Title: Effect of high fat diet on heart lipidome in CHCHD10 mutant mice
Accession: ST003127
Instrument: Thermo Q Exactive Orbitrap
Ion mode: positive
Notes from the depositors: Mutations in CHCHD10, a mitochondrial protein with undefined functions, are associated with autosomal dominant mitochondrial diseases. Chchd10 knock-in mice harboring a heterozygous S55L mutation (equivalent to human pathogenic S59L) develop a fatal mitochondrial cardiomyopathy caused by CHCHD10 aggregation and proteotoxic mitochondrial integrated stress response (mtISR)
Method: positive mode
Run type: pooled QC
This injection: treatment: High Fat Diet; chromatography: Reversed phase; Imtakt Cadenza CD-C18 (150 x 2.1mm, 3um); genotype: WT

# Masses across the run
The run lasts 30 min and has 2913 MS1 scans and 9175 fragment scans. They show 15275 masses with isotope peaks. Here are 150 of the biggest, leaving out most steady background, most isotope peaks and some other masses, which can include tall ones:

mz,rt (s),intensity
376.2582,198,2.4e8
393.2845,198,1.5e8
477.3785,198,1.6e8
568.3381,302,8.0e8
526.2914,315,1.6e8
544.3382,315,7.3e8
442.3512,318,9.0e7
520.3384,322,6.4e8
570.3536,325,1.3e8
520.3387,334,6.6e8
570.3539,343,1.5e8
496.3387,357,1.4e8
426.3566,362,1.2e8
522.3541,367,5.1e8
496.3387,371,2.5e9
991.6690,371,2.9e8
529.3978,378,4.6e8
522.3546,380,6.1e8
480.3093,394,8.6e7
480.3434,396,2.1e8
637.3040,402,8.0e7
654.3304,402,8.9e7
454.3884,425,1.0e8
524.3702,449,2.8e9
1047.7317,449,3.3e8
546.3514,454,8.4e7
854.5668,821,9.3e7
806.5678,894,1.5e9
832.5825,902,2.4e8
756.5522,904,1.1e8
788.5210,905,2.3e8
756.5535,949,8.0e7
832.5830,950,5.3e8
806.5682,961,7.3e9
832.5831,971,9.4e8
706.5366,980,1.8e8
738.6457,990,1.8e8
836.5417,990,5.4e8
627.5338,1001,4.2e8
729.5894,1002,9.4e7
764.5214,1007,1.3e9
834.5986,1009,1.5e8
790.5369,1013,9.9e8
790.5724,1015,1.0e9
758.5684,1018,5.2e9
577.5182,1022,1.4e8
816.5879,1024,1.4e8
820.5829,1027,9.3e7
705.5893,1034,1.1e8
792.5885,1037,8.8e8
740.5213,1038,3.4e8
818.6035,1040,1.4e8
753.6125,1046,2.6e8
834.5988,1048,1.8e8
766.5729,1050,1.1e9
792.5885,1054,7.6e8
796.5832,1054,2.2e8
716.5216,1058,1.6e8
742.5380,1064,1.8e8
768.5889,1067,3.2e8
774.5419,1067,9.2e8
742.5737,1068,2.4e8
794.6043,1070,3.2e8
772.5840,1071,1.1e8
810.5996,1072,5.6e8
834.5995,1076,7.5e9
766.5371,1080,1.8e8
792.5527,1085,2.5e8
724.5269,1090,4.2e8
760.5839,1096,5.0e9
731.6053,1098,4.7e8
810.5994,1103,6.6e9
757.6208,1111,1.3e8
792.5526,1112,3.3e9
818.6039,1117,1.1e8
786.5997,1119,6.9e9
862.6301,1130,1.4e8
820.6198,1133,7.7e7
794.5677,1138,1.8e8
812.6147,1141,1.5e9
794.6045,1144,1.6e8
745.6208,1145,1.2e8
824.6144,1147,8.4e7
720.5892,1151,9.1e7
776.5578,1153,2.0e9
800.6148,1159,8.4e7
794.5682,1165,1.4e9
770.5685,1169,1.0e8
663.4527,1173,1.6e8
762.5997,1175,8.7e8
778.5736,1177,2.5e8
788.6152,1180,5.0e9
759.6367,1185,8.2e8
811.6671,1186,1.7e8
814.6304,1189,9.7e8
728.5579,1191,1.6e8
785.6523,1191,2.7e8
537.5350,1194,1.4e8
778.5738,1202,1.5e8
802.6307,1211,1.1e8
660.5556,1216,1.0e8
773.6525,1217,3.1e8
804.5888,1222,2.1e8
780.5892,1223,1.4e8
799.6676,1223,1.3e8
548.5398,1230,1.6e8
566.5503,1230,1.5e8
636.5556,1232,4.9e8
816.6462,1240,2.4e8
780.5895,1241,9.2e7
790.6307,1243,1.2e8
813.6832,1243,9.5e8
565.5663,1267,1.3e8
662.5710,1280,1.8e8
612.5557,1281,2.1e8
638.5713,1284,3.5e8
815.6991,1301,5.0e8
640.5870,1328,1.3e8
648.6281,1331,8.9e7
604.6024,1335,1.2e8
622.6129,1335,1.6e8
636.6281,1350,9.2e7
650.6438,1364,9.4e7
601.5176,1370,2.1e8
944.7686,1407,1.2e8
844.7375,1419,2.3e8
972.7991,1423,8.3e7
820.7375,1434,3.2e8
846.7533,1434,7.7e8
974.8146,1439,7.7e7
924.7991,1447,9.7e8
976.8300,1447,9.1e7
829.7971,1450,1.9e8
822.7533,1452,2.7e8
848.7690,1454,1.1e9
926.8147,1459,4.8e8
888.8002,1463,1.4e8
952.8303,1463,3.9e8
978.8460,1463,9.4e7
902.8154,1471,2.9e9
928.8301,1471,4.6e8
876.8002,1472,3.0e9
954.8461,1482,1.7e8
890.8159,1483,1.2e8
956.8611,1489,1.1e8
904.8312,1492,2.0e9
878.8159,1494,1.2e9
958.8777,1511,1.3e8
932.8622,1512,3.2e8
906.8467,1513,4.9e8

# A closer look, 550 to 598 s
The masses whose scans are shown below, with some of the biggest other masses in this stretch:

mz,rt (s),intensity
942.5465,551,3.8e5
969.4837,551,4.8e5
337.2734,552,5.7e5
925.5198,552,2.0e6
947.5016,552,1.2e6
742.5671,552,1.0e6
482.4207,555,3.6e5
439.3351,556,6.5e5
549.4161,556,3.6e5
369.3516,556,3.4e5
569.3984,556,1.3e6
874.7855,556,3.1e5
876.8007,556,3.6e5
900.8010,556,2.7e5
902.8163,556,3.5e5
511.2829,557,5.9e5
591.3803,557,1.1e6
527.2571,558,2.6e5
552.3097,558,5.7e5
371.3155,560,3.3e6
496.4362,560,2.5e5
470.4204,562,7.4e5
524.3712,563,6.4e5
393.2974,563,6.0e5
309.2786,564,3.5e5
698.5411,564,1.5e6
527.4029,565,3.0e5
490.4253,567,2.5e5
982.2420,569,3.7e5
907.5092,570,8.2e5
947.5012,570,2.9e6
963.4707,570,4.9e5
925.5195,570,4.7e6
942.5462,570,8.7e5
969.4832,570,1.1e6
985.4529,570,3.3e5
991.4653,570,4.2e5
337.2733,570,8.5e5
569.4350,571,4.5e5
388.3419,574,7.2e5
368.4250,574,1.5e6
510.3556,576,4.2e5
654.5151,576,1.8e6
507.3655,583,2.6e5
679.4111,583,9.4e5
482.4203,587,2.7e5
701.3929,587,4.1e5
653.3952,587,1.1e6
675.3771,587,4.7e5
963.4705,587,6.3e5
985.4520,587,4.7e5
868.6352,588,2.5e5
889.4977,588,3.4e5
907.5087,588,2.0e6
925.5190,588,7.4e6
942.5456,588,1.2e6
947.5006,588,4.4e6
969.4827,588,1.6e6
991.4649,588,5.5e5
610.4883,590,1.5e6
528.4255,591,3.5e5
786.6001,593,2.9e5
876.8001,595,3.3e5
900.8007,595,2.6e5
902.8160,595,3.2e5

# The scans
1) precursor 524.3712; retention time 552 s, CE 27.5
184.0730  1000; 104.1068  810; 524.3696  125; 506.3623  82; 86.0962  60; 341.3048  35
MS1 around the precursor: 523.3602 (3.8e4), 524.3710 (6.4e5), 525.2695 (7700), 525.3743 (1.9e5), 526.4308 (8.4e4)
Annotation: lysophosphatidylcholine; LPC 18:0; C26H54NO7P; [M+H]+.
Fragment ions: 524.3696 precursor; 506.3623 C26H53NO6P+; 104.1068 C5H14NO+; 86.0962 C5H12N+

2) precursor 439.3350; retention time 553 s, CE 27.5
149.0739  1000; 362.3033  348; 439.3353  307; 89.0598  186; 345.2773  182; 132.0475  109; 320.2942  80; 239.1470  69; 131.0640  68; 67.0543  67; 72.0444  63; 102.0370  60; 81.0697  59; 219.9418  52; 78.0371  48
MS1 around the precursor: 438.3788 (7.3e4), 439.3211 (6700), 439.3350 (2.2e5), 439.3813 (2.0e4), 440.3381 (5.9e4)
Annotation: By mass alone: 89.0598 C4H9O2+, 81.0697 C6H9+, 72.0444 C3H6NO+, 67.0543 C5H7+. Commonly read as 89.0598 (polyethylene glycol unit), though other structures fit. No formula scored well. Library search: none.

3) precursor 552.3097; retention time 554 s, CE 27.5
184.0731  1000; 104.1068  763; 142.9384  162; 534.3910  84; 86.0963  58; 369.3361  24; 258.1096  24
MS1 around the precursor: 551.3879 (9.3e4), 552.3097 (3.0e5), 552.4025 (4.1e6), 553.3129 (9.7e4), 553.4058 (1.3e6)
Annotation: By mass alone: 104.1068 C5H14NO+, 86.0963 C5H12N+. Commonly read as 104.1068 (choline), though other structures fit. Candidate ion formulas, none certain: C29H47NO7P+ 0.12. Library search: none. The spectrum may be mixed.

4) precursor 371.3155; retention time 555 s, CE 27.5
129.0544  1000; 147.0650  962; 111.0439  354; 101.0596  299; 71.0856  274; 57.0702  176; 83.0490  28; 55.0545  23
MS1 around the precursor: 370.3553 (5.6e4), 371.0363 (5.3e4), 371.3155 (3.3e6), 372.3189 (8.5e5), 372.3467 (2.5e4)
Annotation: [M+H]+ of Di(2-ethylhexyl) adipate (C22H42O4); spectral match. C(CCCC(=O)OCC(CC)CCCC)C(=O)OCC(CC)CCCC. Compound class: Fatty Acyls.
Fragment ions: 147.0650 C6H11O4+; 129.0544 C6H9O3+; 111.0439 C6H7O2+; 101.0596 C5H9O2+; 71.0856 C5H11+; 57.0702 C4H9+ (piece *CCCC); 55.0545 C4H7+

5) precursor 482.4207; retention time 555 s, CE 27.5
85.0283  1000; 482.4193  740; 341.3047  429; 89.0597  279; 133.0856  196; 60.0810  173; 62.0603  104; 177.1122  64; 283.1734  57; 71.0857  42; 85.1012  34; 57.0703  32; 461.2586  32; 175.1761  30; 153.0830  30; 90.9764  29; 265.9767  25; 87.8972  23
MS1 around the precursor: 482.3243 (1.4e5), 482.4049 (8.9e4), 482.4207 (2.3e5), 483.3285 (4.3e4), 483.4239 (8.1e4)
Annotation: Composition C29H56NO4+; not identified further. Class: Fatty Acyls.
Fragment ions: 482.4193 precursor; 341.3047 C21H41O3+; 85.0283 C4H5O2+; 71.0857 C5H11+; 62.0603 C2H8NO+; 60.0810 C3H10N+

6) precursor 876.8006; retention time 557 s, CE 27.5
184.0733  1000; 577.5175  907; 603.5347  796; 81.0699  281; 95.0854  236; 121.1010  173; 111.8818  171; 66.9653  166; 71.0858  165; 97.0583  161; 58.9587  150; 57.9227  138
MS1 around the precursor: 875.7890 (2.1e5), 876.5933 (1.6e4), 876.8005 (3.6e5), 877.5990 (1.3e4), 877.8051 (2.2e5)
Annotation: triacylglycerol; TG 52:2; C55H102O6; [M+NH4]+.
Fragment ions: 603.5347 C39H71O4+; 577.5175 C37H69O4+; 121.1010 C9H13+; 95.0854 C7H11+; 81.0699 C6H9+; 71.0858 C5H11+

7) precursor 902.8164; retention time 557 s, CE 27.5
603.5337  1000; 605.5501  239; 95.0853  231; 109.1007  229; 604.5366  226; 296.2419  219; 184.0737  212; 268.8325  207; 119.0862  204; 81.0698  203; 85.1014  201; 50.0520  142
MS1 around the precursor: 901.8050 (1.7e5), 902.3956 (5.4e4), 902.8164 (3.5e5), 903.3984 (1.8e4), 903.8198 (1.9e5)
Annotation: Level 3: TG 54:3 | C57H104O6 | [M+NH4]+.
Fragment ions: 605.5501 C39H73O4+; 603.5337 C39H71O4+; 119.0862 C9H11+; 109.1007 C8H13+; 95.0853 C7H11+; 85.1014 C6H13+; 81.0698 C6H9+

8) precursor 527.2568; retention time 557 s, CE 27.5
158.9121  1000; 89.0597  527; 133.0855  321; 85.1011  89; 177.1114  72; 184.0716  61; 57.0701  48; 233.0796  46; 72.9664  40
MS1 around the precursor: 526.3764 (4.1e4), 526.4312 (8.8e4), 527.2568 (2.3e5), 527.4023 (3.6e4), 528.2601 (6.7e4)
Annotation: By mass alone: 133.0855 C6H13O3+, 89.0597 C4H9O2+, 85.1011 C6H13+. Commonly read as 133.0855 (polyethylene glycol unit), 89.0597 (polyethylene glycol unit), though other structures fit. No formula scored well. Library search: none.

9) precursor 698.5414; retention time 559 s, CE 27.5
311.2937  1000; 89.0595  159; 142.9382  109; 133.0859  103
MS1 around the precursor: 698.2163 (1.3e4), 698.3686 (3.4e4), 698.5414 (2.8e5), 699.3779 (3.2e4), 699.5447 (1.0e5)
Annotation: Likely formula C36H72O11 ([M+NH4]+, ion C36H76NO11+). Class: Fatty Acyls.
Candidates for C36H72O11 [M+NH4]+, with the chance of each: CCCCCCCCCCCCCCCCCC(=O)OCCOCCOCCOCCOCCOCCOCCOCCOCCO, p=49%; other, p=51%
Fragment ions: 311.2937 C20H39O2+; 133.0859 C6H13O3+; 89.0595 C4H9O2+

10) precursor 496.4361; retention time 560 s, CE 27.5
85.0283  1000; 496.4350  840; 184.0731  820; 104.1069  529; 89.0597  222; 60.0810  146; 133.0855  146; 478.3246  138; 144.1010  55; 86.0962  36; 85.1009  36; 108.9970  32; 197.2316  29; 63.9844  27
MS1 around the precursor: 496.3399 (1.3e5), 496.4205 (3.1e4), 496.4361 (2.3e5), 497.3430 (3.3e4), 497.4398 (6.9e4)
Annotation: By mass alone: 104.1069 C5H14NO+, 89.0597 C4H9O2+, 85.0283 C4H5O2+, 60.0810 C3H10N+. Commonly read as 104.1069 (choline), 89.0597 (polyethylene glycol unit), 85.0283 (the acylcarnitine marker), though other structures fit. No formula scored well. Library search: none.

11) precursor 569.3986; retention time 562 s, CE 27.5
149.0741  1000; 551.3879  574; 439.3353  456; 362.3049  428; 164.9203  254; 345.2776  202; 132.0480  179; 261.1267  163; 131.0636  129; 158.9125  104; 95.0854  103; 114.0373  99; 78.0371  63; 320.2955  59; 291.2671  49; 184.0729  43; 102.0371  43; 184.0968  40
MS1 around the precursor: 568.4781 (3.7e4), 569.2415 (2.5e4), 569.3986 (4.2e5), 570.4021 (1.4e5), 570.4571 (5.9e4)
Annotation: Mass differences fit H2O to 551.3879. By mass alone: 95.0854 C7H11+. Candidate ion formulas, none certain: C31H57N2O5S+ 0.13. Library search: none.

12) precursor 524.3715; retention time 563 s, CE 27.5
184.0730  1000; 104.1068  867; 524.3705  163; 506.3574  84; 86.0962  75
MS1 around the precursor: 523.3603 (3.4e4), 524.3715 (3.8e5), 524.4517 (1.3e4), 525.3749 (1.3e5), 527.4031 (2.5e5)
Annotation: Lipid: LPC 18:0 (C26H54NO7P, [M+H]+).
Fragment ions: 524.3705 precursor; 104.1068 C5H14NO+; 86.0962 C5H12N+

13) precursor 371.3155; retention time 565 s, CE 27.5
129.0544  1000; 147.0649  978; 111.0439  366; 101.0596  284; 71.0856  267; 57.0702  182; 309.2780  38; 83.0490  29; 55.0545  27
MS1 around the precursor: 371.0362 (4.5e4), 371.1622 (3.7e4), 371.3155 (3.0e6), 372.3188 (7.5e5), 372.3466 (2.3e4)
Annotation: Neutral formula C22H42O4 ([M+H]+); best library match Di(2-ethylhexyl) adipate, SMILES C(CCC(=O)OCC(CC)CCCC)CC(=O)OCC(CC)CCCC. Belongs to Lipids and lipid-like molecules > Fatty Acyls.
Fragment ions: 147.0649 C6H11O4+; 129.0544 C6H9O3+; 111.0439 C6H7O2+; 101.0596 C5H9O2+; 71.0856 C5H11+; 57.0702 C4H9+ (piece *CCCC); 55.0545 C4H7+

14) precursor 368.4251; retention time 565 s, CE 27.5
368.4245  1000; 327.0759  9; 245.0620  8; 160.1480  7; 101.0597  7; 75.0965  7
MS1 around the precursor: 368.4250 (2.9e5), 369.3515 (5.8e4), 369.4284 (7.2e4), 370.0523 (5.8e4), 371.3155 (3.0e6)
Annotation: Tentative composition C25H54N+.

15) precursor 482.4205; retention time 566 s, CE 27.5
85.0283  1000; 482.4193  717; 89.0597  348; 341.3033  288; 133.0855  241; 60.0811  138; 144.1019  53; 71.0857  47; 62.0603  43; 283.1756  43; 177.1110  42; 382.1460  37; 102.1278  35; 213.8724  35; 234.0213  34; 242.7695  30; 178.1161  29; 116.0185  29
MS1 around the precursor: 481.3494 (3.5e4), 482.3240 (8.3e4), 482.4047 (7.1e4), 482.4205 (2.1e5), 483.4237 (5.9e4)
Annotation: Composition C29H56NO4+; not identified further. Class: Fatty Acyls.
Fragment ions: 482.4193 precursor; 341.3033 C21H41O3+; 144.1019 C7H14NO2+; 85.0283 C4H5O2+; 71.0857 C5H11+; 62.0603 C2H8NO+; 60.0811 C3H10N+

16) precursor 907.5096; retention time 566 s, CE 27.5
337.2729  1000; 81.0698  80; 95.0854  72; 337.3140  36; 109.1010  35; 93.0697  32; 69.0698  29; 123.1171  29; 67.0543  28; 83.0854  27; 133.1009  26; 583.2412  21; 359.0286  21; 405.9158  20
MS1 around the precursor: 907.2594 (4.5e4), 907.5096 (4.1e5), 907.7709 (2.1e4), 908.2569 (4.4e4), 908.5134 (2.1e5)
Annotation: By mass alone: 95.0854 C7H11+, 81.0698 C6H9+. No formula scored well. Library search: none.

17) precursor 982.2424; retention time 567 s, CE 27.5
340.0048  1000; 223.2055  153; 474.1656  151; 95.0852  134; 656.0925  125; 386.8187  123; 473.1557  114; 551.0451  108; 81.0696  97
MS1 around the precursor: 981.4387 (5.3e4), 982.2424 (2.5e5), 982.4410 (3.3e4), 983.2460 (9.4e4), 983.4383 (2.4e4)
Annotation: By mass alone: 95.0852 C7H11+, 81.0696 C6H9+. No formula scored well. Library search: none.

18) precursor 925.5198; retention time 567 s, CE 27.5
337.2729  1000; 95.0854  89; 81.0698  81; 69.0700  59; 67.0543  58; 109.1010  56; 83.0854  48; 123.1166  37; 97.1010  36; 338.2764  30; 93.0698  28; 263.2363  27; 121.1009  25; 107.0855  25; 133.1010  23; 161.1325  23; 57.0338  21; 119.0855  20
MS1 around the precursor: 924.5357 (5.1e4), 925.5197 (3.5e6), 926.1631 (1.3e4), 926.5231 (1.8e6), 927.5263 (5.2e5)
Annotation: Tentatively CCCCCC=CCC=CCCCCCCCC(=O)OCC(O)COP(=O)(O)OCC(O)COP(=O)(O)OCC(O)COC(=O)CCCCCCCC=CCC=CCCCCC or a related isomer (C45H82O15P2, [M+H]+).
Fragment ions: 337.2729 C21H37O3+; 109.1010 C8H13+; 95.0854 C7H11+; 83.0854 C6H11+; 81.0698 C6H9+; 69.0700 C5H9+; 67.0543 C5H7+

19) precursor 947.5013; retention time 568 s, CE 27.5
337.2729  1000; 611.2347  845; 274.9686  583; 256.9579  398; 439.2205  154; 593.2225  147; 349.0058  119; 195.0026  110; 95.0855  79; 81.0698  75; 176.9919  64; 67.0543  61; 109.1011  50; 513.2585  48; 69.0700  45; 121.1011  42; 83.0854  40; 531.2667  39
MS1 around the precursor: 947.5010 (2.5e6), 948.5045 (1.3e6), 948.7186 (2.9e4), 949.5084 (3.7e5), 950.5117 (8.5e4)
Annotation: Elutes with scan 18, and together they fit one molecule, C45H82O15P2, as [M+H]+ there and [M+Na]+ here. Tentatively CCCCCC=CCC=CCCCCCCCC(=O)OCC(O)COP(=O)(O)OCC(O)COP(=O)(O)OCC(O)COC(=O)CCCCCCCC=CCC=CCCCCC or a related isomer (C45H82O15P2, [M+Na]+).
Fragment ions: 611.2347 C24H46NaO12P2+; 337.2729 C21H37O3+; 274.9686 C3H10NaO9P2+; 256.9579 C3H8NaO8P2+; 195.0026 C3H9NaO6P+; 176.9919 C3H7NaO5P+; 121.1011 C9H13+; 109.1011 C8H13+; 95.0855 C7H11+; 81.0698 C6H9+; 69.0700 C5H9+; 67.0543 C5H7+

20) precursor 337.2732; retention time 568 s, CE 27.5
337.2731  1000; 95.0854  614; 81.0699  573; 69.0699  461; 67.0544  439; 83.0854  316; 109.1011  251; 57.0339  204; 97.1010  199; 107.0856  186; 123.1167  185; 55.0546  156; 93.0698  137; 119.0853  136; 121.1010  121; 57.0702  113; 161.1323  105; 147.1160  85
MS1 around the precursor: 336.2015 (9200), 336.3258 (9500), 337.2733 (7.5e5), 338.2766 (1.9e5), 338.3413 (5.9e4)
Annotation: Composition C21H37O3+; not identified further.
Fragment ions: 337.2731 precursor; 161.1323 C12H17+; 147.1160 C11H15+; 123.1167 C9H15+; 121.1010 C9H13+; 119.0853 C9H11+; 109.1011 C8H13+; 107.0856 C8H11+; 97.1010 C7H13+; 95.0854 C7H11+; 93.0698 C7H9+; 83.0854 C6H11+; 81.0699 C6H9+; 69.0699 C5H9+; 67.0544 C5H7+; 57.0702 C4H9+; 57.0339 C3H5O+; 55.0546 C4H7+

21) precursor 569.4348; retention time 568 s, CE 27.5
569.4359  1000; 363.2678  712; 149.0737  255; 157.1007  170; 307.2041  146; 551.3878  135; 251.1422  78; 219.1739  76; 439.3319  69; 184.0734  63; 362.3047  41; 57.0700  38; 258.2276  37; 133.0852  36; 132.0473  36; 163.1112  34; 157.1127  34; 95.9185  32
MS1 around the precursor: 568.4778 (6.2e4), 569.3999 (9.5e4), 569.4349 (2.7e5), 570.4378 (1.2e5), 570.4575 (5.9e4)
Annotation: By mass alone: 157.1007 C12H13+, 57.0700 C4H9+. No formula scored well. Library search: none.

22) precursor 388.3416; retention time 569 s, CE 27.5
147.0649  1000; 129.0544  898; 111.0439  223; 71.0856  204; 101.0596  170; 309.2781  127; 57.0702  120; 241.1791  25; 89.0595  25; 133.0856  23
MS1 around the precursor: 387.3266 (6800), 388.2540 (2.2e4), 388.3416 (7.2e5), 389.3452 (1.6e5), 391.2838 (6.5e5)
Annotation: Composition C22H46NO4+; not identified further. Class: Fatty Acyls.
Fragment ions: 309.2781 C20H37O2+; 147.0649 C6H11O4+; 129.0544 C6H9O3+; 111.0439 C6H7O2+; 101.0596 C5H9O2+; 71.0856 C5H11+; 57.0702 C4H9+

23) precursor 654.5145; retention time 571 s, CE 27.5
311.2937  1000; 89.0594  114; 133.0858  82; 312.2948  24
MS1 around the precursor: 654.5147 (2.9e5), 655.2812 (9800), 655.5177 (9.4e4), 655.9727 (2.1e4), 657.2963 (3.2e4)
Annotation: [M+NH4]+ of C34H68O10; probably CCCCCCCCCCCCCCCCCC(=O)OCCOCCOCCOCCOCCOCCOCCOCCO or a near isomer. Class: Fatty Acyls.
Fragment ions: 311.2937 C20H39O2+

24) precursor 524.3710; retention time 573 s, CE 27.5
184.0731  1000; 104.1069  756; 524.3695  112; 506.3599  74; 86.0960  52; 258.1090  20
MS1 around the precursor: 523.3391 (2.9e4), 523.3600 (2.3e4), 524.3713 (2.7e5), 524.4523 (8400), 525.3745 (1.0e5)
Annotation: lysophosphatidylcholine; LPC 18:0; C26H54NO7P; [M+H]+. The spectrum gives chain length, not branching or attachment site.
Fragment ions: 524.3695 precursor; 506.3599 C26H53NO6P+; 104.1069 C5H14NO+; 86.0960 C5H12N+

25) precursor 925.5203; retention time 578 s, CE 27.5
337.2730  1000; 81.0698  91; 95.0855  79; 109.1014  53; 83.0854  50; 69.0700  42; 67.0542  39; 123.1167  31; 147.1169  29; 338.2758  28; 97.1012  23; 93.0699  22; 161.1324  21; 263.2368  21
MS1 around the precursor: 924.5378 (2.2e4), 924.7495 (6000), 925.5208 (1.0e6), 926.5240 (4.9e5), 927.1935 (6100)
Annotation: Tentatively CCCCCC=CCC=CCCCCCCCC(=O)OCC(O)COP(=O)(O)OCC(O)COP(=O)(O)OCC(O)COC(=O)CCCCCCCC=CCC=CCCCCC or a related isomer (C45H82O15P2, [M+H]+).
Fragment ions: 337.2730 C21H37O3+; 109.1014 C8H13+; 95.0855 C7H11+; 83.0854 C6H11+; 81.0698 C6H9+; 69.0700 C5H9+

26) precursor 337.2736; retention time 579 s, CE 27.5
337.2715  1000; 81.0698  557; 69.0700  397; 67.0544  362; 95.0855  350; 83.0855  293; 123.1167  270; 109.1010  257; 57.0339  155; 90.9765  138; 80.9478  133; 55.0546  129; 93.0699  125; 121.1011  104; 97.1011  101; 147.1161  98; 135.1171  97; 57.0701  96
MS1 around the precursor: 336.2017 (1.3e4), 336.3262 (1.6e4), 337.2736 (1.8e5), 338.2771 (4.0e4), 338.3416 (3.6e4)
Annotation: Likely the lipid MG 18:2 (C21H38O4, [M+H-H2O]+).
Fragment ions: 337.2715 precursor; 147.1161 C11H15+; 135.1171 C10H15+; 123.1167 C9H15+; 121.1011 C9H13+; 109.1010 C8H13+; 97.1011 C7H13+; 95.0855 C7H11+; 93.0699 C7H9+; 83.0855 C6H11+; 81.0698 C6H9+; 69.0700 C5H9+; 67.0544 C5H7+; 57.0701 C4H9+; 57.0339 C3H5O+; 55.0546 C4H7+

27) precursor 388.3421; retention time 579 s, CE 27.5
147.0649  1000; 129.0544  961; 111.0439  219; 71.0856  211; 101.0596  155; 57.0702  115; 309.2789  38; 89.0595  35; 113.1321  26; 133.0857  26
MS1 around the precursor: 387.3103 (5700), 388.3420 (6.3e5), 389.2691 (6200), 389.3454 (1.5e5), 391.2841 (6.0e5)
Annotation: Composition C22H46NO4+; not identified further. Class: Fatty Acyls.
Fragment ions: 147.0649 C6H11O4+; 129.0544 C6H9O3+; 111.0439 C6H7O2+; 101.0596 C5H9O2+; 71.0856 C5H11+; 57.0702 C4H9+

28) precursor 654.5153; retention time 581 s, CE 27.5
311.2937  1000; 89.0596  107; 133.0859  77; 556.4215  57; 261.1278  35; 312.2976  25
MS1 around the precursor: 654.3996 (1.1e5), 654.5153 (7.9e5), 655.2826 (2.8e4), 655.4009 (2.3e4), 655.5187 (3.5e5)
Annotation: [M+NH4]+ of C34H68O10; probably CCCCCCCCCCCCCCCCCC(=O)OCCOCCOCCOCCOCCOCCOCCOCCO or a near isomer. Class: Fatty Acyls.
Fragment ions: 556.4215 C31H58NO7+; 311.2937 C20H39O2+

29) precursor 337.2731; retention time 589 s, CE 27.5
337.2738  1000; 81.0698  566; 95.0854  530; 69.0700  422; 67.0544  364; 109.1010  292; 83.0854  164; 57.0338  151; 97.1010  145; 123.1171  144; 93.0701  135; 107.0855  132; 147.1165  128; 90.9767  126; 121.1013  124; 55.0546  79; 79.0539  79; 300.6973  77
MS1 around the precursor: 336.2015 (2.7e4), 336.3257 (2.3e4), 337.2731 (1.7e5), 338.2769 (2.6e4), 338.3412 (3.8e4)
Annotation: Likely the lipid MG 18:2 (C21H38O4, [M+H-H2O]+).
Fragment ions: 337.2738 precursor; 147.1165 C11H15+; 123.1171 C9H15+; 121.1013 C9H13+; 109.1010 C8H13+; 107.0855 C8H11+; 97.1010 C7H13+; 95.0854 C7H11+; 93.0701 C7H9+; 83.0854 C6H11+; 81.0698 C6H9+; 79.0539 C6H7+; 69.0700 C5H9+; 67.0544 C5H7+; 57.0338 C3H5O+; 55.0546 C4H7+

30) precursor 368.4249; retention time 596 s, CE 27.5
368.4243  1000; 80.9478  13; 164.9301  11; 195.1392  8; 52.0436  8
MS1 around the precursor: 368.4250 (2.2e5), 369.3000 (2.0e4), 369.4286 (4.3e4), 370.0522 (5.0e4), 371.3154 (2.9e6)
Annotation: Tentative composition C25H54N+.

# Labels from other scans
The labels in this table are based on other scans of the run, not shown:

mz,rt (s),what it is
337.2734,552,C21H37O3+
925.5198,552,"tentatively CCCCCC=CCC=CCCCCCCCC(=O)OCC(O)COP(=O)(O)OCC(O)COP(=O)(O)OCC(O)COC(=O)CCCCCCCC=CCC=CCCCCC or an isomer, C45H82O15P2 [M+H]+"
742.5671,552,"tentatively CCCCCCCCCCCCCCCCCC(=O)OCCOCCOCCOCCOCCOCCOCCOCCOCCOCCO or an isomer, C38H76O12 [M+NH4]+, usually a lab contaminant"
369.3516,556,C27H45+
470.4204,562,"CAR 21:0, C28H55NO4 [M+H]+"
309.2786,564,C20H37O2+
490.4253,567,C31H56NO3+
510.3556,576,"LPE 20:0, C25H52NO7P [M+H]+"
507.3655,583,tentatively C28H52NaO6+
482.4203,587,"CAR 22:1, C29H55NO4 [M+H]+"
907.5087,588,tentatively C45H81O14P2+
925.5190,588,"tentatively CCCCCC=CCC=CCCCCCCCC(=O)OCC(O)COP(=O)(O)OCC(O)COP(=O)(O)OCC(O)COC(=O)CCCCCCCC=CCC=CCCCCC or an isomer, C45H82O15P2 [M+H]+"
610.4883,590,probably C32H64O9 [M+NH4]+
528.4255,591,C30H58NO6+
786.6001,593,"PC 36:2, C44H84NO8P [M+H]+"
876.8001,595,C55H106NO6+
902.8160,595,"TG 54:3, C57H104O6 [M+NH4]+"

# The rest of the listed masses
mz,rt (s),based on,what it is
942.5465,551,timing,probably [M+NH4]+ of the molecule that gives 925.5198 (C45H82O15P2)
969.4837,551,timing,probably [M+2Na-H]+ of the molecule that gives 925.5198 (C45H82O15P2)
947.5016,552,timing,probably [M+Na]+ of the molecule that gives 925.5198 (C45H82O15P2)
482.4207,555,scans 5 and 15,C29H56NO4+
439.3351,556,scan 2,unknown
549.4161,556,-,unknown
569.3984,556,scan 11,unknown
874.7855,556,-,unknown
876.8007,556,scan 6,"TG 52:2, C55H102O6 [M+NH4]+"
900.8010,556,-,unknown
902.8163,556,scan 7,"TG 54:3, C57H104O6 [M+NH4]+"
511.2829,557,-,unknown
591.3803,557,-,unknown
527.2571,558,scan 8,unknown
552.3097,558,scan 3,unknown
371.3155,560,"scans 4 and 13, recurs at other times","putatively Di(2-ethylhexyl) adipate, C22H42O4 [M+H]+, usually a lab contaminant (perhaps background, or a peak's tail)"
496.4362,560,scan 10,unknown
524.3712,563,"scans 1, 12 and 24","LPC 18:0, C26H54NO7P [M+H]+"
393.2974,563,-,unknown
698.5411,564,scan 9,probably C36H72O11 [M+NH4]+
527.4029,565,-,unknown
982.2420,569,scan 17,unknown
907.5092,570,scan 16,unknown
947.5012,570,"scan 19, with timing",probably [M+Na]+ of the molecule that gives 925.5195 (C45H82O15P2)
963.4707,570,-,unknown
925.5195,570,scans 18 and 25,"tentatively CCCCCC=CCC=CCCCCCCCC(=O)OCC(O)COP(=O)(O)OCC(O)COP(=O)(O)OCC(O)COC(=O)CCCCCCCC=CCC=CCCCCC or an isomer, C45H82O15P2 [M+H]+"
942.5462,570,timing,probably [M+NH4]+ of the molecule that gives 925.5195 (C45H82O15P2)
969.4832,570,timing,probably [M+2Na-H]+ of the molecule that gives 925.5195 (C45H82O15P2)
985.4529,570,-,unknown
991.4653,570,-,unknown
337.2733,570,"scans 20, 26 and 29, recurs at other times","likely MG 18:2, C21H38O4 [M+H-H2O]+ (perhaps background, or a peak's tail)"
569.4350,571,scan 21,unknown
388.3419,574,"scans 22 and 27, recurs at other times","C22H46NO4+ (perhaps background, or a peak's tail)"
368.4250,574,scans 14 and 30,tentatively C25H54N+
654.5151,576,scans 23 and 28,"likely CCCCCCCCCCCCCCCCCC(=O)OCCOCCOCCOCCOCCOCCOCCOCCO or an isomer, C34H68O10 [M+NH4]+, usually a lab contaminant"
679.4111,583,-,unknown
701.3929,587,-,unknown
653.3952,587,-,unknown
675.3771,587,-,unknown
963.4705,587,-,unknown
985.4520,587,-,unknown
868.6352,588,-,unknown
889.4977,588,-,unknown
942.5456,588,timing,probably [M+NH4]+ of the molecule that gives 925.5190 (C45H82O15P2)
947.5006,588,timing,probably [M+Na]+ of the molecule that gives 925.5190 (C45H82O15P2)
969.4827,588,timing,probably [M+2Na-H]+ of the molecule that gives 925.5190 (C45H82O15P2)
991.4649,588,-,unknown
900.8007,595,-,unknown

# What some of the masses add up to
- At 552 s, 4 masses probably come from one molecule, tentatively CCCCCC=CCC=CCCCCCCCC(=O)OCC(O)COP(=O)(O)OCC(O)COP(=O)(O)OCC(O)COC(=O)CCCCCCCC=CCC=CCCCCC or an isomer (C45H82O15P2): 925.5198 [M+H]+, 947.5016 [M+Na]+, 942.5465 [M+NH4]+ and 969.4837 [M+2Na-H]+.
- At 570 s, 4 masses probably come from one molecule, tentatively CCCCCC=CCC=CCCCCCCCC(=O)OCC(O)COP(=O)(O)OCC(O)COP(=O)(O)OCC(O)COC(=O)CCCCCCCC=CCC=CCCCCC or an isomer (C45H82O15P2): 925.5195 [M+H]+, 947.5012 [M+Na]+, 942.5462 [M+NH4]+ and 969.4832 [M+2Na-H]+.
- At 588 s, 4 masses probably come from one molecule, tentatively CCCCCC=CCC=CCCCCCCCC(=O)OCC(O)COP(=O)(O)OCC(O)COP(=O)(O)OCC(O)COC(=O)CCCCCCCC=CCC=CCCCCC or an isomer (C45H82O15P2): 925.5190 [M+H]+, 947.5006 [M+Na]+, 942.5456 [M+NH4]+ and 969.4827 [M+2Na-H]+.